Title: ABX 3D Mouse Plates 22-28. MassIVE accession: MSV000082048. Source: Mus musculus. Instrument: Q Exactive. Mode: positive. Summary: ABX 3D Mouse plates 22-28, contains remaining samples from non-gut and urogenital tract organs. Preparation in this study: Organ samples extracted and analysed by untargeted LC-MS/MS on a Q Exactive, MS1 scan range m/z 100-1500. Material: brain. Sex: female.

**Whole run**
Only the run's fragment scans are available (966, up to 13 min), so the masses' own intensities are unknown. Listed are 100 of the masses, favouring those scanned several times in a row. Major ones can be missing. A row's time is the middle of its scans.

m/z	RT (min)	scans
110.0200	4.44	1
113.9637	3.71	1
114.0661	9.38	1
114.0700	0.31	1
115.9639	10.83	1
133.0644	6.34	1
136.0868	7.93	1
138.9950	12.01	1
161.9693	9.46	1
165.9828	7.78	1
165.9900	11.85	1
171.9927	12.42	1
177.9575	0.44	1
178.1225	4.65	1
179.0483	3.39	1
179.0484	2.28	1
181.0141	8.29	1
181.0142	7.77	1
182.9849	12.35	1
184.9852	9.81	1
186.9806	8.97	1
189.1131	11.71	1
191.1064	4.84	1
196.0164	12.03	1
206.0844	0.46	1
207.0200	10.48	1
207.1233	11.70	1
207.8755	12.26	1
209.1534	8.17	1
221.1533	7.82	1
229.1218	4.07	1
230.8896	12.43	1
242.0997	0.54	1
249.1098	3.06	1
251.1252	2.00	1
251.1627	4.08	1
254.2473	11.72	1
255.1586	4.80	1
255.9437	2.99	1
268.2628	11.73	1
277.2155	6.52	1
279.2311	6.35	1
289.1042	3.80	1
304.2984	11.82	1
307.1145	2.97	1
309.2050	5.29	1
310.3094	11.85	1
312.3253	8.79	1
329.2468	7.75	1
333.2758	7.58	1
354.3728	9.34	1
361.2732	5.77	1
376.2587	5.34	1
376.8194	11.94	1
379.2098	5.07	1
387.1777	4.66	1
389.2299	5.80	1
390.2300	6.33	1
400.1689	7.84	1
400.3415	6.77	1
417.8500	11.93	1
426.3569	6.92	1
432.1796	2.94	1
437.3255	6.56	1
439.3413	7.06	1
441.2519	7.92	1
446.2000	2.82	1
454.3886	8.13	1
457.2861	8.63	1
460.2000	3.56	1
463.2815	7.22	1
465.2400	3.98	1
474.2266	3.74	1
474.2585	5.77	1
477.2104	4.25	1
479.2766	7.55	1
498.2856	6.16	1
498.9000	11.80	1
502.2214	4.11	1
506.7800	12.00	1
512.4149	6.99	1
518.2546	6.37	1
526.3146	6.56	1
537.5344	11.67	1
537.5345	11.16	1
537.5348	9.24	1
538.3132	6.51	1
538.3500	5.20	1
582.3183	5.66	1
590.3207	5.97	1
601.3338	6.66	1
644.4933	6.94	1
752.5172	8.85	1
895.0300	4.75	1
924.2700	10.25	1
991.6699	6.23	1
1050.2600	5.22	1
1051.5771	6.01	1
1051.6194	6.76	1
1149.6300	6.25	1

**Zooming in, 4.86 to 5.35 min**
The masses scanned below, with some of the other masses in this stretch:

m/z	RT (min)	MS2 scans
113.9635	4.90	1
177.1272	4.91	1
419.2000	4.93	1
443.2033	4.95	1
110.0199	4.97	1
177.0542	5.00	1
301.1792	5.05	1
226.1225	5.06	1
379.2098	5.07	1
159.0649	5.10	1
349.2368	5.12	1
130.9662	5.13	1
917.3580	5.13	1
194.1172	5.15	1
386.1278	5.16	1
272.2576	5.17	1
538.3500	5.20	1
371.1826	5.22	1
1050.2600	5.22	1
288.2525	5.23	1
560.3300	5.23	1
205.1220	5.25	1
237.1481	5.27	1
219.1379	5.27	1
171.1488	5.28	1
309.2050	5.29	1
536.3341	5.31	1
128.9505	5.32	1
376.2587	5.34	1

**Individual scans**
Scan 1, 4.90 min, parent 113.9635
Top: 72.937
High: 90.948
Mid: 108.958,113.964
Reads as iron adduct ion (FeC2H4NO+). Estimated probability 0.97.

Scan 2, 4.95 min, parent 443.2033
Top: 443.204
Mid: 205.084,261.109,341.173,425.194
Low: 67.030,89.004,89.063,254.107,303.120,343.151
Ion C23H32NaO7+, likely [M+Na]+ of C23H32O7; structure open. Estimated probability 0.92.
Annotated peaks:
205.084 C10H14NaO3+
261.109 C13H18NaO4+
303.120 C15H20NaO5+
341.173 C19H26NaO4+
343.151 C18H24NaO5+
425.194 C23H30NaO6+ (loss of H2O)
443.204 C23H32NaO7+ (precursor)

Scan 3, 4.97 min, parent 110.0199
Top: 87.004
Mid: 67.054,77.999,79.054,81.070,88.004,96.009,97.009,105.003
Reads as inorganic or metal-containing ion. This scan alone may not settle the call. Estimated probability 0.89.

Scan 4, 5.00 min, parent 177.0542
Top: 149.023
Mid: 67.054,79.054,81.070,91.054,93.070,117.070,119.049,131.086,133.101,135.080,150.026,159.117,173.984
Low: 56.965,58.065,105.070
Ion formula probably C10H9O3+. Estimated probability 0.77.
Annotated peaks:
79.054 C6H7+ (loss of C4H2O3)
91.054 C7H7+ (loss of C3H2O3)
93.070 C7H9+ (loss of C3O3)
105.070 C8H9+ (loss of C2O3)
119.049 C8H7O+ (loss of C2H2O2)
149.023 C8H5O3+ (loss of C2H4)

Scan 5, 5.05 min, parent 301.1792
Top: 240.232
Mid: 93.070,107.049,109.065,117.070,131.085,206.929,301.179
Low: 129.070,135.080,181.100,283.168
Ion C19H25O3+, likely [M+H]+ of C19H24O3; structure open. Much of the strong signal is not assigned to this ion.

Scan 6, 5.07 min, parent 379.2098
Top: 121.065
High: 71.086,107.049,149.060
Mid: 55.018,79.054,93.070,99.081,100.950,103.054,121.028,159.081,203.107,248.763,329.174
Low-mass fragments fit 121.065 C8H9O+, 107.049 C7H7O+, 103.054 C8H7+, 99.081 C6H11O+, 93.070 C7H9+, 79.054 C6H7+, 71.086 C5H11+, 55.018 C3H3O+. Formula: undetermined. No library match.

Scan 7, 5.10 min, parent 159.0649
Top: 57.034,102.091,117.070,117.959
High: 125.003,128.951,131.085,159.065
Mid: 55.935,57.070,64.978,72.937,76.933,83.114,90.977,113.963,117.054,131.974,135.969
Ion formula probably C7H11O4+. This scan alone may not settle the call.

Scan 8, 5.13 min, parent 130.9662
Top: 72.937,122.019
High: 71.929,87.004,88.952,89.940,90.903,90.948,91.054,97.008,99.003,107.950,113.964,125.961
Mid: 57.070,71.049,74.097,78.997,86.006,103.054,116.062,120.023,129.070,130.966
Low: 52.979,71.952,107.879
Reads as iron adduct ion (FeC2H5NO2+). Estimated probability 0.97.

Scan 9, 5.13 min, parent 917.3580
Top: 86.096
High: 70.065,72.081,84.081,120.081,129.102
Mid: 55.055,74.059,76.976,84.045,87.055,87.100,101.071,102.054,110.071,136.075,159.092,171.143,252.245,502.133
Low-mass fragments fit 159.092 C10H11N2+, 136.075 C8H10NO+, 129.102 C6H13N2O+, 120.081 C8H10N+, 110.071 C5H8N3+, 101.071 C4H9N2O+, 87.055 C3H7N2O+, 86.096 C5H12N+, 84.081 C5H10N+, 84.045 C4H6NO+, 74.059 C3H8NO+, 72.081 C4H10N+, 70.065 C4H8N+, 55.055 C4H7+. Often a marker: 120.081 (phenylalanine immonium), 86.096 (leucine or isoleucine immonium), 84.081 (lysine or pipecolate immonium); isomers are possible. Formula: undetermined. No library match.

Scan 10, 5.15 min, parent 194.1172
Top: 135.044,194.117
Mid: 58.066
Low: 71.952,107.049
[M]+ of C11H16NO2; best candidate, uncertain: (4-carboxyphenyl)methyl-trimethylazanium, C[N+](C)(C)Cc1ccc(C(=O)O)cc1. Estimated probability 0.58.
Ranked candidates for C11H16NO2 [M]+:
0.58 (4-carboxyphenyl)methyl-trimethylazanium, C[N+](C)(C)Cc1ccc(C(=O)O)cc1
0.06 (3-carboxyphenyl)methyl-trimethylazanium, C[N+](C)(C)Cc1cccc(C(=O)O)c1
0.36 none of these
Annotated peaks:
58.066 C3H8N+
107.049 C7H7O+ (loss of C4H9NO)
135.044 C8H7O2+ (loss of C3H9N)
194.117 C11H16NO2+ (precursor)

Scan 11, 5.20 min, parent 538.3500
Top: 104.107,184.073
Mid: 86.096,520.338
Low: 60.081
[M+H]+ of LPC 18:1;O, C26H52NO8P. Estimated probability 0.91.
Annotated peaks:
60.081 C3H10N+
86.096 C5H12N+
104.107 C5H14NO+
184.073 C5H15NO4P+
520.338 C26H51NO7P+ (loss of H2O)

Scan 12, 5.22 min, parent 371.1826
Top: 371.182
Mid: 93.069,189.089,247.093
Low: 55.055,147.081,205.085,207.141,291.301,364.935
Ion formula probably C20H28NaO5+. Estimated probability 0.89.
Annotated peaks:
55.055 C4H7+
93.069 C7H9+
147.081 C10H11O+
189.089 C10H14NaO2+
205.085 C12H13O3+
247.093 C12H16NaO4+
371.182 C20H28NaO5+ (precursor)

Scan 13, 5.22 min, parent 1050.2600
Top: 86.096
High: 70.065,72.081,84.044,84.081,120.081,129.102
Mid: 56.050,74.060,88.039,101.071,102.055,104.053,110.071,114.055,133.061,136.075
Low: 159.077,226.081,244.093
Low-mass fragments fit 136.075 C8H10NO+, 129.102 C6H13N2O+, 120.081 C8H10N+, 114.055 C5H8NO2+, 110.071 C5H8N3+, 102.055 C4H8NO2+, 101.071 C4H9N2O+, 88.039 C3H6NO2+, 86.096 C5H12N+, 84.081 C5H10N+, 84.044 C4H6NO+, 74.060 C3H8NO+, 72.081 C4H10N+, 70.065 C4H8N+, 56.050 C3H6N+. Often a marker: 136.075 (tyrosine immonium), 120.081 (phenylalanine immonium), 86.096 (leucine or isoleucine immonium); isomers are possible. Formula: undetermined. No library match.

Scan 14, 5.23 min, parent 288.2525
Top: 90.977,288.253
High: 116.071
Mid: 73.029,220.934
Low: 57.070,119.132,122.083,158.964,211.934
Composition C16H34NO3+; not identified further. This scan alone may not settle the call.

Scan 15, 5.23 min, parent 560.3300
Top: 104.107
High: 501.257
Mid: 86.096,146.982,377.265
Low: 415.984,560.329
Elutes with scan 11, and the two masses fit one molecule, C26H52NO8P, as [M+H]+ there and [M+Na]+ here. Probably LPC 18:1;O, C26H52NO8P, as [M+Na]+. Estimated probability 0.88.
Annotated peaks:
86.096 C5H12N+
104.107 C5H14NO+
146.982 C2H5NaO4P+
377.265 C21H38NaO4+
501.257 C23H43NaO8P+ (loss of C3H9N)
560.329 C26H52NNaO8P+ (precursor)

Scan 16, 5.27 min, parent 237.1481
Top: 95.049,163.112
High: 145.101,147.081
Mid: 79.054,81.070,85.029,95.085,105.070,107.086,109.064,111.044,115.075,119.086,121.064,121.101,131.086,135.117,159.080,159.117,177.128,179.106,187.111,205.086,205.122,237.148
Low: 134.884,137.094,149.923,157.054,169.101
Composition C14H21O3+; not identified further. Estimated probability 1.00.
Annotated peaks:
79.054 C6H7+
81.070 C6H9+
85.029 C4H5O2+
95.049 C6H7O+
95.085 C7H11+
105.070 C8H9+
107.086 C8H11+
109.064 C7H9O+
111.044 C6H7O2+
115.075 C6H11O2+
119.086 C9H11+
121.064 C8H9O+
121.101 C9H13+
131.086 C10H11+
135.117 C10H15+
145.101 C11H13+ (loss of C3H8O3)
147.081 C10H11O+ (loss of C4H10O2)
159.080 C11H11O+
159.117 C12H15+ (loss of C2H6O3)
163.112 C11H15O+ (loss of C3H6O2)
169.101 C13H13+
177.128 C12H17O+ (loss of C2H4O2)
179.106 C11H15O2+ (loss of C3H6O)
187.111 C13H15O+
205.122 C13H17O2+ (loss of CH4O)
237.148 C14H21O3+ (precursor)

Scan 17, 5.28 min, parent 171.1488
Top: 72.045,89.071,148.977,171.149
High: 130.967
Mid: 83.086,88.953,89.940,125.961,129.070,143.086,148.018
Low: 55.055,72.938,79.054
[M+H]+ of C9H18N2O; best candidate, uncertain: 3-Cyclohexyl-1,1-dimethylurea, CN(C)C(=O)NC1CCCCC1. Estimated probability 0.59.
Ranked candidates for C9H18N2O [M+H]+:
0.59 3-Cyclohexyl-1,1-dimethylurea, CN(C)C(=O)NC1CCCCC1
0.41 none of these
Annotated peaks:
55.055 C4H7+
72.045 C3H6NO+ (loss of C6H13N)
79.054 C6H7+
83.086 C6H11+ (loss of C3H8N2O)
89.071 C3H9N2O+ (loss of C6H10)
171.149 C9H19N2O+ (precursor)

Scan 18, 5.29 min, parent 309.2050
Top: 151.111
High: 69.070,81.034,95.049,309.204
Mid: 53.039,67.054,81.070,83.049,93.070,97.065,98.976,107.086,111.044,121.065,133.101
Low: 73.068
Ion formula probably C18H29O4+. Estimated probability 0.69.
Annotated peaks:
53.039 C4H5+
67.054 C5H7+
69.070 C5H9+
81.034 C5H5O+
81.070 C6H9+
83.049 C5H7O+
93.070 C7H9+
95.049 C6H7O+
97.065 C6H9O+
107.086 C8H11+
111.044 C6H7O2+
121.065 C8H9O+
133.101 C10H13+
151.111 C10H15O+
309.204 C18H29O4+ (precursor)

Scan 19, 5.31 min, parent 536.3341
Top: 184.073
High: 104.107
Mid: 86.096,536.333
A weak lead: LPC 18:2;O, C26H50NO8P, [M+H]+. Estimated probability 0.95.
Annotated peaks:
86.096 C5H12N+
104.107 C5H14NO+
184.073 C5H15NO4P+
536.333 C26H51NO8P+ (precursor)

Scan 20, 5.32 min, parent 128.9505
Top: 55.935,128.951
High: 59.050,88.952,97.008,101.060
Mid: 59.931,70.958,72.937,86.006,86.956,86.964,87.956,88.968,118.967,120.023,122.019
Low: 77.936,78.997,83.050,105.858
Reads as inorganic or metal-containing ion. Estimated probability 0.80.

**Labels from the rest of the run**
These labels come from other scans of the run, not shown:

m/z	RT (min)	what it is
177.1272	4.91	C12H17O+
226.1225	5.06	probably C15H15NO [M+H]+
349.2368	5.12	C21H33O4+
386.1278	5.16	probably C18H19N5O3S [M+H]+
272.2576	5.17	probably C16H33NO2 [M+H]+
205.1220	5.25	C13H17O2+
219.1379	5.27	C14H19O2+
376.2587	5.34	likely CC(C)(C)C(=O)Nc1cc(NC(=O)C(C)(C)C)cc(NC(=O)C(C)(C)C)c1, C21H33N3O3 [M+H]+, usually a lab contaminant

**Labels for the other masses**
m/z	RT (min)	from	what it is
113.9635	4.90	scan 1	probably an iron adduct ion
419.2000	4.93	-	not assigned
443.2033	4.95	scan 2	probably C23H32O7 [M+Na]+
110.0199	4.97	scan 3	probably an inorganic or metal-containing ion
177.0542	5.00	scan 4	tentatively C10H9O3+
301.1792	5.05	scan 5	probably C19H24O3 [M+H]+ (the spectrum may be mixed)
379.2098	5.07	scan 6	not assigned
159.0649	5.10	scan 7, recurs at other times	tentatively C7H11O4+ (perhaps background, or a peak's tail)
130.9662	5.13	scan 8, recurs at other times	probably an iron adduct ion (perhaps background, or a peak's tail)
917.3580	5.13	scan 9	not assigned
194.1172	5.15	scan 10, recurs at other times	tentatively (4-carboxyphenyl)methyl-trimethylazanium, C11H16NO2 [M]+, usually a lab contaminant (perhaps background, or a peak's tail)
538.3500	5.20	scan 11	LPC 18:1;O, C26H52NO8P [M+H]+
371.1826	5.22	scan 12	tentatively C20H28NaO5+
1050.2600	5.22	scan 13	not assigned
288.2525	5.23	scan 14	probably C16H34NO3+
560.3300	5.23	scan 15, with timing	probably [M+Na]+ of the molecule that gives 538.3500 (LPC 18:1;O)
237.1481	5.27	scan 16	C14H21O3+
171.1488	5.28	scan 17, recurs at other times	tentatively 3-Cyclohexyl-1,1-dimethylurea, C9H18N2O [M+H]+ (perhaps background, or a peak's tail)
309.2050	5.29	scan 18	tentatively C18H29O4+
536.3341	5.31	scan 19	tentatively LPC 18:2;O, C26H50NO8P [M+H]+
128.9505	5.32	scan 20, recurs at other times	probably an inorganic or metal-containing ion (perhaps background, or a peak's tail)

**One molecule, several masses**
- At 5.20 min, 2 masses probably come from one molecule, LPC 18:1;O (C26H52NO8P): 538.3500 [M+H]+ and 560.3300 [M+Na]+.